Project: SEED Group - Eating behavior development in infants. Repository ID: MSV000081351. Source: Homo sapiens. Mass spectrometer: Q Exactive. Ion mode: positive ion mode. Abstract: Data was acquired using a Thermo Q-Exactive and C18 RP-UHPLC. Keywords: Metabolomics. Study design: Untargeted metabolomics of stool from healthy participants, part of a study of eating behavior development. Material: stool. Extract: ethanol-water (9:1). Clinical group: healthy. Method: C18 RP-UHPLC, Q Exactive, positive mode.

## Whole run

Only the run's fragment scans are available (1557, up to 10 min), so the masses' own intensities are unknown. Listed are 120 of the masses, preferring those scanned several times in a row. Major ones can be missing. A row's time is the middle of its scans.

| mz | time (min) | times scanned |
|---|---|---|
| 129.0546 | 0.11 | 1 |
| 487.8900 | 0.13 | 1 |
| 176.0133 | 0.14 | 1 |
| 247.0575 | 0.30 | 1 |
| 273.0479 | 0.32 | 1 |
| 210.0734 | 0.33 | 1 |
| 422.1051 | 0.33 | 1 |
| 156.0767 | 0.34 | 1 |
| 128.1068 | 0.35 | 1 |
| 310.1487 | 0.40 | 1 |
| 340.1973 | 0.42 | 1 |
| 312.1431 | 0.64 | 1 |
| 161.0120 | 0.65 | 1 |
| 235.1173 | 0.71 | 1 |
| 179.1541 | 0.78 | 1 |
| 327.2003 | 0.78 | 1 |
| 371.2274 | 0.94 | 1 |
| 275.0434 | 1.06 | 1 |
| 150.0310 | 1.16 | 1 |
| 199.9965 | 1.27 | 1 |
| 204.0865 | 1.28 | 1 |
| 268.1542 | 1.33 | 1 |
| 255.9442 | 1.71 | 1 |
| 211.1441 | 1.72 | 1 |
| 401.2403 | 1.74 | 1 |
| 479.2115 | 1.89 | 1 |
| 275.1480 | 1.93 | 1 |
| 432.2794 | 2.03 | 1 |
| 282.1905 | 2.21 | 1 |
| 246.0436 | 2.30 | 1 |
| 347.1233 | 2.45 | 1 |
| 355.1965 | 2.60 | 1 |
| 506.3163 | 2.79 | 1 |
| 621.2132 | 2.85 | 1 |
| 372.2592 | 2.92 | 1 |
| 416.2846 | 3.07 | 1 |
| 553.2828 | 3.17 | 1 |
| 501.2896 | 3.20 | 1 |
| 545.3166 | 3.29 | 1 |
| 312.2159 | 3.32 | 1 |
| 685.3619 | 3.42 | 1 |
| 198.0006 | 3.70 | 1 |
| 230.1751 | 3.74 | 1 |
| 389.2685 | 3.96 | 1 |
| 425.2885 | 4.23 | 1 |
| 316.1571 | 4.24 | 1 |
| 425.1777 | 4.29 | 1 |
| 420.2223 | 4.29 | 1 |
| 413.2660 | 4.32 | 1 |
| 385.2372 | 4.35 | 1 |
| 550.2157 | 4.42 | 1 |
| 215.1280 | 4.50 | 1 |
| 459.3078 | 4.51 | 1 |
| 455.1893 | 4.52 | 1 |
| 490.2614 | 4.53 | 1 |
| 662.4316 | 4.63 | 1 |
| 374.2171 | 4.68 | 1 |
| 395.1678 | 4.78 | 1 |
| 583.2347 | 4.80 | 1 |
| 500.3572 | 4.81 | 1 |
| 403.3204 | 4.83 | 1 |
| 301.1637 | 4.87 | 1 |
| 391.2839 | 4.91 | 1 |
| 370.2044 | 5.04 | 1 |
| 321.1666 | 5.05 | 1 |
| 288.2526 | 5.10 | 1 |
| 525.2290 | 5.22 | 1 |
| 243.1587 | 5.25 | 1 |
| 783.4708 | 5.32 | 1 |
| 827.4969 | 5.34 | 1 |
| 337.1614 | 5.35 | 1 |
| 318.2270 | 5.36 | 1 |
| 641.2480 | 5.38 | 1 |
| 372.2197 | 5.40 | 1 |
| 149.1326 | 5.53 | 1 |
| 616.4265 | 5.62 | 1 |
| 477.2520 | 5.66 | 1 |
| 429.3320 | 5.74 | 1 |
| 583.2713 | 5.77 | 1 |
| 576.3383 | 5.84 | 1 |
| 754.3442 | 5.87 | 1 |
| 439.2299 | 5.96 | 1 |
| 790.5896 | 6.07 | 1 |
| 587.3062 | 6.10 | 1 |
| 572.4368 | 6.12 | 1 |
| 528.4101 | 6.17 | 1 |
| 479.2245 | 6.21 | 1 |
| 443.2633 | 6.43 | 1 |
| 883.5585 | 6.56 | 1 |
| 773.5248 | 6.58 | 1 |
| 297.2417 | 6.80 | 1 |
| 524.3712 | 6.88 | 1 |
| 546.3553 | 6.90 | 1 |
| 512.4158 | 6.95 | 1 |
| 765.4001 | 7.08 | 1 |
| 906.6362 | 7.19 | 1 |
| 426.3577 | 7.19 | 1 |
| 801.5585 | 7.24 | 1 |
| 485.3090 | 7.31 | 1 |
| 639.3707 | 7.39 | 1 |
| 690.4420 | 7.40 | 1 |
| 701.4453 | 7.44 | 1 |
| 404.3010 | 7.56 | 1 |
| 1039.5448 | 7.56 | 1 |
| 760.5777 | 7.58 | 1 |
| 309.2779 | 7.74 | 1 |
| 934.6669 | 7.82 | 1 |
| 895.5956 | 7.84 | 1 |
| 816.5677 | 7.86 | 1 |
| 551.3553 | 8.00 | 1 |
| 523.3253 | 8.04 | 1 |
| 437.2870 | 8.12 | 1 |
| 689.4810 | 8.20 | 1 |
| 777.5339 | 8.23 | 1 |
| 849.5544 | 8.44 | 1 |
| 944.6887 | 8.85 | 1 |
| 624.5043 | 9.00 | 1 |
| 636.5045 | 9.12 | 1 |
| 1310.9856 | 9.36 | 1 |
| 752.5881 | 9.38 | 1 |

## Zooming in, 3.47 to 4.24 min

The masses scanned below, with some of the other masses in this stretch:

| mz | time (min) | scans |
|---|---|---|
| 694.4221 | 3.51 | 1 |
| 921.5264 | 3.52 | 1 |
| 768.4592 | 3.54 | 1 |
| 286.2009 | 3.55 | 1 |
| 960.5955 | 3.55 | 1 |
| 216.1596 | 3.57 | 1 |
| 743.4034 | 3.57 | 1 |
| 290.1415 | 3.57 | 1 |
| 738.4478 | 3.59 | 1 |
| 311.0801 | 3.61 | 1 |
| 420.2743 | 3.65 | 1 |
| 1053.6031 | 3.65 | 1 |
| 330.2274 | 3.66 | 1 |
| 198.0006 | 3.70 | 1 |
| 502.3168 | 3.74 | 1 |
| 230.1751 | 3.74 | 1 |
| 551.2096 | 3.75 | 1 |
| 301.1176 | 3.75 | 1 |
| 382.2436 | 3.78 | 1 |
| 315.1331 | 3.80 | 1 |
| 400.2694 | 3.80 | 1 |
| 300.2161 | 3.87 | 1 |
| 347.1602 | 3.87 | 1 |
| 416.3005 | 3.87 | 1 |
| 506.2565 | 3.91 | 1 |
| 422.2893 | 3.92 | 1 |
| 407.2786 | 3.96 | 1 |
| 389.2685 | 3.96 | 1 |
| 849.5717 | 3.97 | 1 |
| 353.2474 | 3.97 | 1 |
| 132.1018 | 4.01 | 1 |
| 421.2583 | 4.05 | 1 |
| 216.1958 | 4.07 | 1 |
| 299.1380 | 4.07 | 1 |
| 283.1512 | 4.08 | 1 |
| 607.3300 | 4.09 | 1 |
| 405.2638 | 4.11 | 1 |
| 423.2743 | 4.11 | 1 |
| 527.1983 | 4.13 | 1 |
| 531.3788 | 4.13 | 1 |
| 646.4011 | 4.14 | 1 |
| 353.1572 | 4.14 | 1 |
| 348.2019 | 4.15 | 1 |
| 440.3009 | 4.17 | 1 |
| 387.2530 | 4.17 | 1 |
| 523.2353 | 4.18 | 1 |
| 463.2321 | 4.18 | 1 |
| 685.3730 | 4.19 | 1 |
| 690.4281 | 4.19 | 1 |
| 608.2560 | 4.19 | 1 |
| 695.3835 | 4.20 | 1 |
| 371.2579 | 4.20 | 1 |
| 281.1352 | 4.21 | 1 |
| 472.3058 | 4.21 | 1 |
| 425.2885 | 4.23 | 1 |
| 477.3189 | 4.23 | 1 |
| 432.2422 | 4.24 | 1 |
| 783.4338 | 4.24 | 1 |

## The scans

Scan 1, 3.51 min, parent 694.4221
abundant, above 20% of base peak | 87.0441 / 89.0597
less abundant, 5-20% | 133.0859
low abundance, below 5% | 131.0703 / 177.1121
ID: Ion C30H64NO16+, likely [M+NH4]+ of C30H60O16; structure open. (p = 0.98). Class: Organooxygen compounds.
Peaks: 87.0441 C4H7O2+; 89.0597 C4H9O2+; 131.0703 C6H11O3+
Ranked candidates for C30H60O16 [M+NH4]+: CC(=O)OCCOCCOCCOCCOCCOCCOCCOCCOCCOCCOCCOCCOCCOCCO (in silico) (0.18); something else (0.82)

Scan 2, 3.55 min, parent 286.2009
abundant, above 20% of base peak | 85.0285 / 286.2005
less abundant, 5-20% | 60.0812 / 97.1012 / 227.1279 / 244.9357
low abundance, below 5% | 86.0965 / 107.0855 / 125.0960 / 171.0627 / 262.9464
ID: Fragments are those of a acylcarnitine. Mass fits CAR 8:1, C15H27NO4, as [M+H]+.
Peaks: 60.0812 C3H10N+; 85.0285 C4H5O2+; 97.1012 C7H13+ (C8H15NO4 lost); 107.0855 C8H11+ (C7H17NO4 lost); 227.1279 C12H19O4+ (C3H9N lost); 286.2005 C15H28NO4+ (precursor)

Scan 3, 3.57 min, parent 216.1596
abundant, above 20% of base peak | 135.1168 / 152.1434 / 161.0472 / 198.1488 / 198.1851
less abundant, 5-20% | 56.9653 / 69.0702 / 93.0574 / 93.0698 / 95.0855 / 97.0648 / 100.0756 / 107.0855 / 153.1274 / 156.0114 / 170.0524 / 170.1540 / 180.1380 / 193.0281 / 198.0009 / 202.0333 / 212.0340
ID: Ion C11H22NO3+, likely [M+H]+ of C11H21NO3; structure open. (p = 0.95).
Peaks: 69.0702 C5H9+ (C6H13NO3 lost); 93.0698 C7H9+; 95.0855 C7H11+ (C4H11NO3 lost); 97.0648 C6H9O+ (C5H13NO2 lost); 100.0756 C5H10NO+ (C6H12O2 lost); 107.0855 C8H11+; 135.1168 C10H15+; 152.1434 C10H18N+ (CH2O2 + H2O lost); 153.1274 C10H17O+ (CH5NO2 lost); 170.1540 C10H20NO+ (CH2O2 lost); 180.1380 C11H18NO+ (2 H2O lost); 198.1488 C11H20NO2+ (H2O lost)
Ranked candidates for C11H21NO3 [M+H]+: 11-amino-11-oxoundecanoic acid, NC(=O)CCCCCCCCCC(=O)O (in silico) (0.12); something else (0.88)

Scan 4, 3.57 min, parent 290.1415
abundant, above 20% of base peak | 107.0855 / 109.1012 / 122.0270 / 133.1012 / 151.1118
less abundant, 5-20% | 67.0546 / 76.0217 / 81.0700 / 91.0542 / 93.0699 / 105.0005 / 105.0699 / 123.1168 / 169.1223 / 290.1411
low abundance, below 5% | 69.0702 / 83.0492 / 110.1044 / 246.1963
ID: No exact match. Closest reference: 3-hydroxydecanoyl cysteine, CCCCCCCC(O)CC(=O)NC(CS)C(=O)O ([M+H]+ 292.1577), shifted by -2.0157 (-H2). 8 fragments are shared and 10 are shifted. So [M+H]+ of C13H23NO4S. The link is tentative.
Peaks: 67.0546 C5H7+; 69.0702 C5H9+; 76.0217 C2H6NS+; 81.0700 C6H9+; 83.0492 C5H7O+; 91.0542 C7H7+; 93.0699 C7H9+ (C6H15NO4S lost); 105.0005 C3H5O2S+ (C10H19NO2 lost); 105.0699 C8H9+; 107.0855 C8H11+ (C5H13NO4S lost); 109.1012 C8H13+ (C5H11NO4S lost); 122.0270 C3H8NO2S+ (C10H16O2 lost); 123.1168 C9H15+ (C4H9NO4S lost); 151.1118 C10H15O+ (C3H9NO3S lost); 290.1411 C13H24NO4S+ (precursor)

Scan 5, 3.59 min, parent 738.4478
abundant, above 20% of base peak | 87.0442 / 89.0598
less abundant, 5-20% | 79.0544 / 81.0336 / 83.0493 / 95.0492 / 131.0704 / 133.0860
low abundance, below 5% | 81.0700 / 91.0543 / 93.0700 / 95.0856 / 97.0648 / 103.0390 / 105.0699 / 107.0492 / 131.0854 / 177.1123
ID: Ion C32H68NO17+, likely [M+NH4]+ of C32H64O17; structure open. (p = 0.91). Class: Organooxygen compounds.
Peaks: 79.0544 C6H7+; 81.0336 C5H5O+; 81.0700 C6H9+; 83.0493 C5H7O+; 87.0442 C4H7O2+; 89.0598 C4H9O2+; 95.0492 C6H7O+; 131.0704 C6H11O3+; 131.0854 C10H11+
Ranked candidates for C32H64O17 [M+NH4]+: CC(=O)OCCOCCOCCOCCOCCOCCOCCOCCOCCOCCOCCOCCOCCOCCOCCO (0.44); something else (0.56)

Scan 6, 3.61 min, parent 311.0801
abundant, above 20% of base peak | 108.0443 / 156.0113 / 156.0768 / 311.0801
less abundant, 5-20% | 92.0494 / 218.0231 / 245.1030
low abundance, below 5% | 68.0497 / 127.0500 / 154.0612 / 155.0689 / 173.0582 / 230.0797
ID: [M+H]+, C12H14N4O4S, COc1cc(NS(=O)(=O)c2ccc(N)cc2)nc(OC)n1, Sulfadimethoxine [level 2] The isomer Sulfadoxine (COc1ncnc(NS(=O)(=O)c2ccc(N)cc2)c1OC) fits about as well. Belongs to Benzene and substituted derivatives.
Peaks: 92.0494 C6H6N+; 108.0443 C6H6NO+; 127.0500 C5H7N2O2+ (C7H8N2O2S lost); 154.0612 C6H8N3O2+ (C6H7NO2S lost); 156.0113 C6H6NO2S+ (C6H9N3O2 lost); 156.0768 C6H10N3O2+ (C6H5NO2S lost); 218.0231 C6H8N3O4S+ (C6H7N lost); 245.1030 C12H13N4O2+ (H2O2S lost); 311.0801 C12H15N4O4S+ (precursor)

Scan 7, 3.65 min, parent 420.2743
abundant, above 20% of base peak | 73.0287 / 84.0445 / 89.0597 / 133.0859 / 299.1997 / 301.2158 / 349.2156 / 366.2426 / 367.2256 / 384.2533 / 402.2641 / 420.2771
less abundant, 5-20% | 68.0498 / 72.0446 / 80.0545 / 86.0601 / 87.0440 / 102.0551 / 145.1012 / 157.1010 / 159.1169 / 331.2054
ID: Ion C24H38NO5+, likely [M+H]+ of C24H37NO5; structure open. (p = 0.72).
Peaks: 68.0498 C4H6N+; 72.0446 C3H6NO+; 73.0287 C3H5O2+; 84.0445 C4H6NO+; 86.0601 C4H8NO+; 87.0440 C4H7O2+; 102.0551 C4H8NO2+; 145.1012 C11H13+; 157.1010 C12H13+; 159.1169 C12H15+; 299.1997 C20H27O2+ (C4H11NO3 lost); 301.2158 C20H29O2+ (C4H9NO3 lost); 331.2054 C24H27O+; 349.2156 C24H29O2+; 366.2426 C24H32NO2+ (3 H2O lost); 367.2256 C24H31O3+ (2 H2O + NH3 lost); 384.2533 C24H34NO3+ (2 H2O lost); 402.2641 C24H36NO4+ (H2O lost); 420.2771 C24H38NO5+ (precursor)

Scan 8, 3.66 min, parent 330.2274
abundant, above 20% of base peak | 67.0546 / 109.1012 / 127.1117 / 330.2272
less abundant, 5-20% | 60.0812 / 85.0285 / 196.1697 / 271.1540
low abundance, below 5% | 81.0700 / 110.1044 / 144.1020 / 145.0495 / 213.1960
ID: Ion C17H32NO5+, likely [M+H]+ of C17H31NO5; structure open. (p = 0.90).
Peaks: 60.0812 C3H10N+; 67.0546 C5H7+; 85.0285 C4H5O2+; 109.1012 C8H13+; 127.1117 C8H15O+; 144.1020 C7H14NO2+ (C10H18O3 lost); 196.1697 C12H22NO+ (C5H10O4 lost); 271.1540 C14H23O5+ (C3H9N lost); 330.2272 C17H32NO5+ (precursor)

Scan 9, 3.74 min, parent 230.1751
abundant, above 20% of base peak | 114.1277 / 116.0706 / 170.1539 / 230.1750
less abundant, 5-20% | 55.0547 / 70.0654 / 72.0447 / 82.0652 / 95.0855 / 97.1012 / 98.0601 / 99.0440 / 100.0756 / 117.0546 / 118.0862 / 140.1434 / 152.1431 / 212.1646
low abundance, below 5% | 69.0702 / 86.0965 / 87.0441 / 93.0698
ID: The ion is C12H24NO3+. (p = 0.95).
Peaks: 55.0547 C4H7+ (C8H17NO3 lost); 69.0702 C5H9+ (C7H15NO3 lost); 70.0654 C4H8N+ (C8H16O3 lost); 72.0447 C3H6NO+ (C9H18O2 lost); 82.0652 C5H8N+ (C7H16O3 lost); 86.0965 C5H12N+ (C7H12O3 lost); 87.0441 C4H7O2+ (C8H17NO lost); 93.0698 C7H9+; 95.0855 C7H11+ (C5H13NO3 lost); 97.1012 C7H13+ (C5H11NO3 lost); 98.0601 C5H8NO+ (C7H16O2 lost); 99.0440 C5H7O2+ (C7H17NO lost); 100.0756 C5H10NO+ (C7H14O2 lost); 114.1277 C7H16N+ (C5H8O3 lost); 116.0706 C5H10NO2+ (C7H14O lost); 117.0546 C5H9O3+ (C7H15N lost); 118.0862 C5H12NO2+ (C7H12O lost); 140.1434 C9H18N+ (C3H6O3 lost); 152.1431 C10H18N+ (C2H6O3 lost); 170.1539 C10H20NO+ (C2H4O2 lost); 212.1646 C12H22NO2+ (H2O lost); 230.1750 C12H24NO3+ (precursor)

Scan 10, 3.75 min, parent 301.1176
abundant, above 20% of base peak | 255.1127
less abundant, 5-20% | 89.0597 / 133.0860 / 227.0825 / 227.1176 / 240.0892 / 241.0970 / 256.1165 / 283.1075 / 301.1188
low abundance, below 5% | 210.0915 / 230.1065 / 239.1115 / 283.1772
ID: Ion C16H17N2O4+, likely [M+H]+ of C16H16N2O4; structure open. (p = 0.71).
Peaks: 210.0915 C14H12NO+ (C2H5NO3 lost); 227.0825 C13H11N2O2+ (C3H6O2 lost); 227.1176 C14H15N2O+ (C2H2O3 lost); 241.0970 C14H13N2O2+ (C2H4O2 lost); 255.1127 C15H15N2O2+ (CH2O2 lost); 283.1075 C16H15N2O3+ (H2O lost); 301.1188 C16H17N2O4+ (precursor)

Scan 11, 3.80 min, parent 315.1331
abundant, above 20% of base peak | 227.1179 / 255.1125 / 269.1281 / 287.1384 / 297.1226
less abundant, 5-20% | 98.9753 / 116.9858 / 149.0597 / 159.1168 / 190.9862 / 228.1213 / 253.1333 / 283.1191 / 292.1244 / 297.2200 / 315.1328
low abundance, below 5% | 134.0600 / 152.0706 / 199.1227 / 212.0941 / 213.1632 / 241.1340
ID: Ion C17H19N2O4+, likely [M+H]+ of C17H18N2O4; structure open. (p = 0.79).
Peaks: 134.0600 C8H8NO+ (C9H11NO3 lost); 149.0597 C9H9O2+ (C8H10N2O2 lost); 152.0706 C8H10NO2+ (C9H9NO2 lost); 159.1168 C12H15+ (C5H4N2O4 lost); 199.1227 C13H15N2+ (C4H4O4 lost); 227.1179 C14H15N2O+ (C3H4O3 lost); 241.1340 C15H17N2O+ (C2H2O3 lost); 253.1333 C16H17N2O+ (CH2O3 lost); 255.1125 C15H15N2O2+ (C2H4O2 lost); 269.1281 C16H17N2O2+ (CH2O2 lost); 287.1384 C16H19N2O3+ (CO lost); 297.1226 C17H17N2O3+ (H2O lost); 315.1328 C17H19N2O4+ (precursor)
Ranked candidates for C17H18N2O4 [M+H]+: C=CC1=C(C)C(=O)NC1=Cc1[nH]c(C=O)c(CCC(=O)O)c1C (0.18); C=CC1=C(C)C(=Cc2[nH]c(C=O)c(CCC(=O)O)c2C)NC1=O (0.06); something else (0.76)

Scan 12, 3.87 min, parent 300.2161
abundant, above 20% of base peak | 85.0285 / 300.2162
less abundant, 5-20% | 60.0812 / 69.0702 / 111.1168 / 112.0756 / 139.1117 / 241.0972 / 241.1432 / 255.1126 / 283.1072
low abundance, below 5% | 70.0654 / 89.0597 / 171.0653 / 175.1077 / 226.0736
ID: CAR 9:1, C16H29NO4, [M+H]+; acylcarnitine by its class-specific fragments.
Peaks: 60.0812 C3H10N+; 69.0702 C5H9+; 70.0654 C4H8N+; 85.0285 C4H5O2+; 111.1168 C8H15+ (C8H15NO4 lost); 112.0756 C6H10NO+ (C10H20O3 lost); 139.1117 C9H15O+ (C7H15NO3 lost); 241.1432 C13H21O4+ (C3H9N lost); 300.2162 C16H30NO4+ (precursor)

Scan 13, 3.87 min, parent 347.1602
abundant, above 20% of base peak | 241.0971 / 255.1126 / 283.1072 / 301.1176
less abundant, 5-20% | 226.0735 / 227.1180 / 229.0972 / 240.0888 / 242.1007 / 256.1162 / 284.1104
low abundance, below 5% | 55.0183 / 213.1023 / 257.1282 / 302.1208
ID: Ion C18H23N2O5+, likely [M+H]+ of C18H22N2O5; structure open. (p = 0.96).
Peaks: 213.1023 C13H13N2O+ (C5H10O4 lost); 226.0735 C13H10N2O2+•; 227.1180 C14H15N2O+ (C4H8O4 lost); 229.0972 C13H13N2O2+ (C5H10O3 lost); 241.0971 C14H13N2O2+ (C4H10O3 lost); 255.1126 C15H15N2O2+ (C3H8O3 lost); 283.1072 C16H15N2O3+; 301.1176 C16H17N2O4+ (C2H6O lost)

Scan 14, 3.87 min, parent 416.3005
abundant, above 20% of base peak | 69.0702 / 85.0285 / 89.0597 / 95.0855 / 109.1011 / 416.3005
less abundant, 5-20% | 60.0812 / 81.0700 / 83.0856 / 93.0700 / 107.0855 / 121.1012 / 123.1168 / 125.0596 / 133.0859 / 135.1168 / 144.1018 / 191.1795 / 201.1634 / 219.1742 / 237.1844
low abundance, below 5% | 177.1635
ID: acylcarnitine; CAR 15:1;O2; C22H41NO6; [M+H]+.
Peaks: 60.0812 C3H10N+; 69.0702 C5H9+; 81.0700 C6H9+; 83.0856 C6H11+; 85.0285 C4H5O2+; 93.0700 C7H9+; 95.0855 C7H11+; 107.0855 C8H11+; 109.1011 C8H13+; 121.1012 C9H13+; 123.1168 C9H15+; 125.0596 C7H9O2+; 135.1168 C10H15+; 144.1018 C7H14NO2+; 177.1635 C13H21+; 191.1795 C14H23+; 201.1634 C15H21+; 219.1742 C15H23O+; 237.1844 C15H25O2+ (C7H17NO4 lost); 416.3005 C22H42NO6+ (precursor)

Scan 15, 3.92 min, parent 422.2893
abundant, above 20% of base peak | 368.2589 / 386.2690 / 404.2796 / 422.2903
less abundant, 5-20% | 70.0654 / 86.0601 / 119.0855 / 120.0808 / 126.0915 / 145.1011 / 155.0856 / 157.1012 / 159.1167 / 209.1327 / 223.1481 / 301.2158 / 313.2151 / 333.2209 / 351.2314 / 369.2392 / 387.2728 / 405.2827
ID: Tentative composition C24H40NO5+. Another ion of the same compound would help confirm this. (p = 0.60).
Peaks: 119.0855 C9H11+; 145.1011 C11H13+; 155.0856 C12H11+; 157.1012 C12H13+; 159.1167 C12H15+; 209.1327 C16H17+; 223.1481 C17H19+; 301.2158 C20H29O2+ (C4H11NO3 lost); 313.2151 C21H29O2+; 333.2209 C24H29O+; 351.2314 C24H31O2+; 368.2589 C24H34NO2+ (3 H2O lost); 386.2690 C24H36NO3+ (2 H2O lost); 404.2796 C24H38NO4+ (H2O lost); 422.2903 C24H40NO5+ (precursor)

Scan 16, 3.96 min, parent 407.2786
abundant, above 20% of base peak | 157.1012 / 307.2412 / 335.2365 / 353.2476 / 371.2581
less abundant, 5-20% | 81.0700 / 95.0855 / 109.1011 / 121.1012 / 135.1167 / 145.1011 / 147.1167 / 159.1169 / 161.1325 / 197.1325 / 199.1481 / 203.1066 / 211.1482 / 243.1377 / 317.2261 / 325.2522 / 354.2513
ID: [M+H]+ of C24H38O5, probably 3-alpha-7-beta-12-keto, CC(CCC(=O)O)C1CCC2C3C(O)CC4CC(O)CCC4(C)C3CC(=O)C12C. (p = 0.72). Class: Steroids and steroid derivatives.
Peaks: 81.0700 C6H9+; 95.0855 C7H11+; 109.1011 C8H13+; 121.1012 C9H13+; 135.1167 C10H15+; 145.1011 C11H13+; 147.1167 C11H15+; 157.1012 C12H13+; 159.1169 C12H15+; 161.1325 C12H17+; 197.1325 C15H17+; 199.1481 C15H19+; 203.1066 C13H15O2+; 211.1482 C16H19+; 307.2412 C23H31+; 317.2261 C24H29+; 325.2522 C23H33O+; 335.2365 C24H31O+; 353.2476 C24H33O2+ (3 H2O lost); 371.2581 C24H35O3+ (2 H2O lost)
Ranked candidates for C24H38O5 [M+H]+: 3-alpha-7-beta-12-keto, CC(CCC(=O)O)C1CCC2C3C(O)CC4CC(O)CCC4(C)C3CC(=O)C12C (0.72); something else (0.28)

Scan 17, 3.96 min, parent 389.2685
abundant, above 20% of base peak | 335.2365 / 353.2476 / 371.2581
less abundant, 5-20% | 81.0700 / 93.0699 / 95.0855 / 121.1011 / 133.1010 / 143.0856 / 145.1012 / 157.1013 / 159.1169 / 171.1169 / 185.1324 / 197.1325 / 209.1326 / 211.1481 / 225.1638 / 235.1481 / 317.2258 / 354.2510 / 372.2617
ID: Appears at about the same time as scan 16, and together they fit one molecule, C24H38O5, as [M+H]+ there and [M+H-H2O]+ here. The ion is then C24H37O4+.
Peaks: 81.0700 C6H9+; 93.0699 C7H9+; 95.0855 C7H11+; 121.1011 C9H13+; 143.0856 C11H11+; 145.1012 C11H13+; 157.1013 C12H13+; 159.1169 C12H15+; 171.1169 C13H15+; 185.1324 C14H17+; 197.1325 C15H17+ (C9H20O4 lost); 209.1326 C16H17+; 211.1481 C16H19+ (C8H18O4 lost); 225.1638 C17H21+ (C7H16O4 lost); 317.2258 C24H29+; 335.2365 C24H31O+ (3 H2O lost); 353.2476 C24H33O2+ (2 H2O lost); 371.2581 C24H35O3+ (H2O lost)

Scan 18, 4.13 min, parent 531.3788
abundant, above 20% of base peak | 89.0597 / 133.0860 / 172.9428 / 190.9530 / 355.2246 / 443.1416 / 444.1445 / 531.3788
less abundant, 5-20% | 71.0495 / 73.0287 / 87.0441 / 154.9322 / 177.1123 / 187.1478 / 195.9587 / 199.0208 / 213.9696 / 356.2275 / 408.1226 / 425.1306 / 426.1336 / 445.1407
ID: By mass alone: 89.0597 C4H9O2+, 87.0441 C4H7O2+, 73.0287 C3H5O2+, 71.0495 C4H7O+.

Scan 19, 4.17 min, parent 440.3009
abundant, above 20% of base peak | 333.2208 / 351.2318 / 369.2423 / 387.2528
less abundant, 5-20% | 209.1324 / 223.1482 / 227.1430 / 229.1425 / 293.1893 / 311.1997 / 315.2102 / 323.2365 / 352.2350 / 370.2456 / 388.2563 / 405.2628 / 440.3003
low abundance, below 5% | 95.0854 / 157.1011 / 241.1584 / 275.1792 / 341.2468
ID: Ion C24H42NO6+, likely [M+NH4]+ of C24H38O6; structure open. (p = 0.89). Class: Steroids and steroid derivatives.
Peaks: 95.0854 C7H11+; 157.1011 C12H13+; 209.1324 C16H17+; 223.1482 C17H19+; 227.1430 C16H19O+; 229.1425 C12H21O4+; 241.1584 C17H21O+; 293.1893 C21H25O+; 311.1997 C21H27O2+; 323.2365 C23H31O+; 341.2468 C23H33O2+; 351.2318 C24H31O2+; 369.2423 C24H33O3+; 387.2528 C24H35O4+ (2 H2O + NH3 lost); 405.2628 C24H37O5+ (H2O + NH3 lost); 440.3003 C24H42NO6+ (precursor)
Ranked candidates for C24H38O6 [M+NH4]+: CC(CCC(=O)O)C1CCC2C3C(=O)C(O)C4CC(O)CCC4(C)C3CC(O)C12C (0.15); CC(CCC(=O)O)C1CCC2C3C(O)CC4CC(O)CCC4(C)C3C(=O)C(O)C12C (0.11); CC(CCC(=O)O)C1CCC2C3C(O)CC4CC(=O)C(O)CC4(C)C3CC(O)C12C (0.05); something else (0.69)

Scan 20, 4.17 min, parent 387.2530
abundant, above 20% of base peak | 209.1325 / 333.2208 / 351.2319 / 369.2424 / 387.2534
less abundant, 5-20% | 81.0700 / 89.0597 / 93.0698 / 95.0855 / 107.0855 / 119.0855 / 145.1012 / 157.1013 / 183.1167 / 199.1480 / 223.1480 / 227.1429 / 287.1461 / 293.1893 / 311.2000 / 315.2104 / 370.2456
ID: Elutes with scan 19, and together they fit one molecule, C24H38O6, as [M+NH4]+ there and [M+H-2H2O]+ here. The ion is then C24H35O4+.
Peaks: 81.0700 C6H9+; 93.0698 C7H9+; 95.0855 C7H11+; 107.0855 C8H11+; 119.0855 C9H11+; 145.1012 C11H13+; 157.1013 C12H13+; 183.1167 C14H15+; 199.1480 C15H19+ (C9H16O4 lost); 209.1325 C16H17+ (C8H18O4 lost); 223.1480 C17H19+ (C7H16O4 lost); 227.1429 C16H19O+ (C8H16O3 lost); 293.1893 C21H25O+; 311.2000 C21H27O2+ (C3H8O2 lost); 315.2104 C24H27+; 333.2208 C24H29O+ (3 H2O lost); 351.2319 C24H31O2+ (2 H2O lost); 369.2424 C24H33O3+ (H2O lost); 387.2534 C24H35O4+ (precursor)

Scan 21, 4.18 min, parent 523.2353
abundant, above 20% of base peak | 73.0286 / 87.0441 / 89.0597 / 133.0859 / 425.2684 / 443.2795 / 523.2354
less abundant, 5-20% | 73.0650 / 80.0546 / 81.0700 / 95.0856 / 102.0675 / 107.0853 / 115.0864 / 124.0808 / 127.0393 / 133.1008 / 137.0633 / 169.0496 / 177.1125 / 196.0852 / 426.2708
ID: Ranked ion formulas (unconfirmed): C27H39O8S+ 0.25. Neutral losses: SO3 to 443.2795. By mass alone: 127.0393 C6H7O3+, 115.0864 C5H11N2O+, 107.0853 C8H11+, 95.0856 C7H11+, 89.0597 C4H9O2+, 87.0441 C4H7O2+, 81.0700 C6H9+, 73.0650 C4H9O+, 73.0286 C3H5O2+.

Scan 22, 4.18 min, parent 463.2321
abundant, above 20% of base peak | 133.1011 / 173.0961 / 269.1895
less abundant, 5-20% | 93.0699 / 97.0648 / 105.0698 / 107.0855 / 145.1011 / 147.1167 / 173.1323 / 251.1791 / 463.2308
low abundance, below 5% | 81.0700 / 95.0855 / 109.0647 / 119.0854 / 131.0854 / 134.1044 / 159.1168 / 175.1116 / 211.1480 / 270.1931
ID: Ion C25H35O8+, likely [M+H]+ of C25H34O8; structure open. (p = 0.71).
Peaks: 81.0700 C6H9+; 93.0699 C7H9+; 97.0648 C6H9O+; 105.0698 C8H9+; 107.0855 C8H11+; 131.0854 C10H11+; 145.1011 C11H13+; 147.1167 C11H15+; 159.1168 C12H15+; 173.0961 C12H13O+; 173.1323 C13H17+; 251.1791 C19H23+; 269.1895 C19H25O+ (C6H10O7 lost); 463.2308 C25H35O8+ (precursor)
Ranked candidates for C25H34O8 [M+H]+: 6-dehydrotestosterone 17-glucosiduronic acid, CC12CCC(=O)C=C1C=CC1C2CCC2(C)C(OC3OC(C(=O)O)C(O)C(O)C3O)CCC12 (0.32); CC(=O)OC1CCC2C3CCC4=CC(=O)CCC4(C)C3C(OC(=O)CCOC(=O)O)CC12C (0.07); CC12CCC3C(CC=C4C=C(OC5OC(C(=O)O)C(O)C(O)C5O)CCC43C)C1CCC2=O (0.04); something else (0.57)

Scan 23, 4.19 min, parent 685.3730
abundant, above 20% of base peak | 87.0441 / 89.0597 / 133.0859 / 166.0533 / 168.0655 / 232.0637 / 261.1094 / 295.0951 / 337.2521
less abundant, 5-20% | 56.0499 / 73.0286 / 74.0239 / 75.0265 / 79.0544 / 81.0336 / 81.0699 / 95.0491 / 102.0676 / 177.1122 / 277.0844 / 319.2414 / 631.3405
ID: Ranked ion formulas (unconfirmed): C34H57N2O10S+ 0.24. By mass alone: 168.0655 C8H10NO3+, 95.0491 C6H7O+, 89.0597 C4H9O2+, 87.0441 C4H7O2+, 81.0699 C6H9+, 81.0336 C5H5O+, 79.0544 C6H7+, 74.0239 C2H4NO2+, 73.0286 C3H5O2+, 56.0499 C3H6N+.

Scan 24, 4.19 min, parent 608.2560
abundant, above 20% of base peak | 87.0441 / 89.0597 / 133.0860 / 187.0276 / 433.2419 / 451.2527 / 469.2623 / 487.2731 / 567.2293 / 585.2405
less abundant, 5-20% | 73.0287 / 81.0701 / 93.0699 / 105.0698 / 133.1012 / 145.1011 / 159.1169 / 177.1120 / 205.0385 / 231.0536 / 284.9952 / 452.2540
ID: By mass alone: 159.1169 C12H15+, 145.1011 C11H13+, 105.0698 C8H9+, 93.0699 C7H9+, 89.0597 C4H9O2+, 87.0441 C4H7O2+, 81.0701 C6H9+, 73.0287 C3H5O2+.

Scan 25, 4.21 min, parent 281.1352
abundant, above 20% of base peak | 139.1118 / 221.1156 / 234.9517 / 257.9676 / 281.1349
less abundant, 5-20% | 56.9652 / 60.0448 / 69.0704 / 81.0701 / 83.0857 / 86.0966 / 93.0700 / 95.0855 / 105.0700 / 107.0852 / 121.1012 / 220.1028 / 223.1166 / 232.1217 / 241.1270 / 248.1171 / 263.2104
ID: By mass alone: 139.1118 C9H15O+, 121.1012 C9H13+, 107.0852 C8H11+, 105.0700 C8H9+, 95.0855 C7H11+, 93.0700 C7H9+, 86.0966 C5H12N+, 83.0857 C6H11+, 81.0701 C6H9+, 69.0704 C5H9+, 60.0448 C2H6NO+.

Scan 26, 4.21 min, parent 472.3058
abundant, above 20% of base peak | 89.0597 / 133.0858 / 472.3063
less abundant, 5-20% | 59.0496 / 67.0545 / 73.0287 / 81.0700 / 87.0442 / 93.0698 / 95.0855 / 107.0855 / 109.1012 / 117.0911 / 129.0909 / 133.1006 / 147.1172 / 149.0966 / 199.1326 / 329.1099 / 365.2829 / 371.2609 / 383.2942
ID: Tentative composition C28H42NO5+. This scan alone may not settle the call. (p = 0.86).
Peaks: 59.0496 C3H7O+; 67.0545 C5H7+; 73.0287 C3H5O2+; 81.0700 C6H9+; 87.0442 C4H7O2+; 93.0698 C7H9+; 95.0855 C7H11+; 107.0855 C8H11+; 109.1012 C8H13+; 117.0911 C6H13O2+; 129.0909 C7H13O2+; 147.1172 C11H15+; 149.0966 C10H13O+; 199.1326 C11H19O3+; 365.2829 C26H37O+ (C2H5NO4 lost); 371.2609 C27H33N+•; 383.2942 C26H39O2+ (C2H3NO3 lost); 472.3063 C28H42NO5+ (precursor)

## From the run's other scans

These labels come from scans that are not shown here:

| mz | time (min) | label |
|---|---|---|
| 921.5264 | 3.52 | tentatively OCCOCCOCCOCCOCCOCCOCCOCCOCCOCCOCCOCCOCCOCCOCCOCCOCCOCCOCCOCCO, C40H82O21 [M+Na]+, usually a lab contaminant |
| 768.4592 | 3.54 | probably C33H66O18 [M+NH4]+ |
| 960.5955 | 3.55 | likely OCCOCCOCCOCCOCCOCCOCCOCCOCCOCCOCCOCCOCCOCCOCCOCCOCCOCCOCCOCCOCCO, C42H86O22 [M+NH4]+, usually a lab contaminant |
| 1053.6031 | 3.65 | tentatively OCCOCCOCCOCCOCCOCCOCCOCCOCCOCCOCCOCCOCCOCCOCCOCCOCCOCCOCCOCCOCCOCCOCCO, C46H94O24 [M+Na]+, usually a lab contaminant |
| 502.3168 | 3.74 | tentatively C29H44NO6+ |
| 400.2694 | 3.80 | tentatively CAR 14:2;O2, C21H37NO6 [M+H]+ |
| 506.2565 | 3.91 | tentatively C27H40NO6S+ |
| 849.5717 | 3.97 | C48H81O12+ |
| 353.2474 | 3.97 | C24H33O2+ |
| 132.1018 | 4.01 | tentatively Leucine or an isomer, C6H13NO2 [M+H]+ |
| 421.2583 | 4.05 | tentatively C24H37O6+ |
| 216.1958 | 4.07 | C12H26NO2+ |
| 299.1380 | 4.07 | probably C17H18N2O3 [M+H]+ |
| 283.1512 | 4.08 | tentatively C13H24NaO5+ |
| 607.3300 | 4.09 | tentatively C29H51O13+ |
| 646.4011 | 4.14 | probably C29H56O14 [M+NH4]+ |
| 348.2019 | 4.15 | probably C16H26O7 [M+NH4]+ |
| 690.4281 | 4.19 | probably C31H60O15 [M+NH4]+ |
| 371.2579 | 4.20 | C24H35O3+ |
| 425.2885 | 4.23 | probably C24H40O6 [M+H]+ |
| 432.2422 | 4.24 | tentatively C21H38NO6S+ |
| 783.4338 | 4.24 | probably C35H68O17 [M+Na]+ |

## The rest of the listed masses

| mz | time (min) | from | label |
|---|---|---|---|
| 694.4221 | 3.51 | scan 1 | probably C30H60O16 [M+NH4]+ |
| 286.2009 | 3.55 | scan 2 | CAR 8:1, C15H27NO4 [M+H]+ |
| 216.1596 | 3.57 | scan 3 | probably C11H21NO3 [M+H]+ |
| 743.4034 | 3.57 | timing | probably [M+Na]+ of the molecule that gives 738.4478 (C32H64O17) |
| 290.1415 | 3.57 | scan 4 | probably C13H23NO4S [M+H]+ |
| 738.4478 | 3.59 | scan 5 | probably C32H64O17 [M+NH4]+ |
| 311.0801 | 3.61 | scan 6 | putatively Sulfadimethoxine or an isomer, C12H14N4O4S [M+H]+, often an added standard |
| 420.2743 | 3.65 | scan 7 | probably C24H37NO5 [M+H]+ |
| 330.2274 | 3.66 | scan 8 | probably C17H31NO5 [M+H]+ |
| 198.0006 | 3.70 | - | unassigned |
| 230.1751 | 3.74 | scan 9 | C12H24NO3+ |
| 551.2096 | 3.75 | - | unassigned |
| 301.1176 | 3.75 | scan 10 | probably C16H16N2O4 [M+H]+ |
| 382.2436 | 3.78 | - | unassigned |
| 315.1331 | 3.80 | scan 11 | probably C17H18N2O4 [M+H]+ |
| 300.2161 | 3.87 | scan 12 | CAR 9:1, C16H29NO4 [M+H]+ |
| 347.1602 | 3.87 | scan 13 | probably C18H22N2O5 [M+H]+ |
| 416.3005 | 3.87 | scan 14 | CAR 15:1;O2, C22H41NO6 [M+H]+ |
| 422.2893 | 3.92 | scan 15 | tentatively C24H40NO5+ |
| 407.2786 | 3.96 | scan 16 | likely 3-alpha-7-beta-12-keto, C24H38O5 [M+H]+ |
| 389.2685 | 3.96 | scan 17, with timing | probably [M+H-H2O]+ of the molecule that gives 407.2786 (likely 3-alpha-7-beta-12-keto) |
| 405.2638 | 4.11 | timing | probably [M+H-H2O]+ of the molecule that gives 440.3009 (C24H38O6) |
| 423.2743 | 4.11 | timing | probably [M+H]+ of the molecule that gives 440.3009 (C24H38O6) |
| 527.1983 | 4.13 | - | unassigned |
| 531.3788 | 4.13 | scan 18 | unassigned |
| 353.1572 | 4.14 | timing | probably [M+Na]+ of the molecule that gives 348.2019 (C16H26O7) |
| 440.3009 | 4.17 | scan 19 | probably C24H38O6 [M+NH4]+ |
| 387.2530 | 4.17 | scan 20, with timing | probably [M+H-2H2O]+ of the molecule that gives 440.3009 (C24H38O6) |
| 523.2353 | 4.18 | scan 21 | unassigned |
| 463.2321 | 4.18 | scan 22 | probably C25H34O8 [M+H]+ |
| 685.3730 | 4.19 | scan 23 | unassigned |
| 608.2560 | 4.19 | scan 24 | unassigned |
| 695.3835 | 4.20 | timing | probably [M+Na]+ of the molecule that gives 690.4281 (C31H60O15) |
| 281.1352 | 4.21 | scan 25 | unassigned |
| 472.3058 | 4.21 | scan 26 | tentatively C28H42NO5+ |
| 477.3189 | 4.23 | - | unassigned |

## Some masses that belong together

- At 3.59 min, 2 masses probably come from one molecule, C32H64O17: 738.4478 [M+NH4]+ and 743.4034 [M+Na]+.
- At 3.96 min, 2 masses probably come from one molecule, likely 3-alpha-7-beta-12-keto (C24H38O5): 407.2786 [M+H]+ and 389.2685 [M+H-H2O]+.
- At 4.15 min, 2 masses probably come from one molecule, C16H26O7: 348.2019 [M+NH4]+ and 353.1572 [M+Na]+.
- At 4.17 min, 4 masses probably come from one molecule, C24H38O6: 440.3009 [M+NH4]+, 423.2743 [M+H]+, 405.2638 [M+H-H2O]+ and 387.2530 [M+H-2H2O]+.
- At 4.19 min, 2 masses probably come from one molecule, C31H60O15: 690.4281 [M+NH4]+ and 695.3835 [M+Na]+.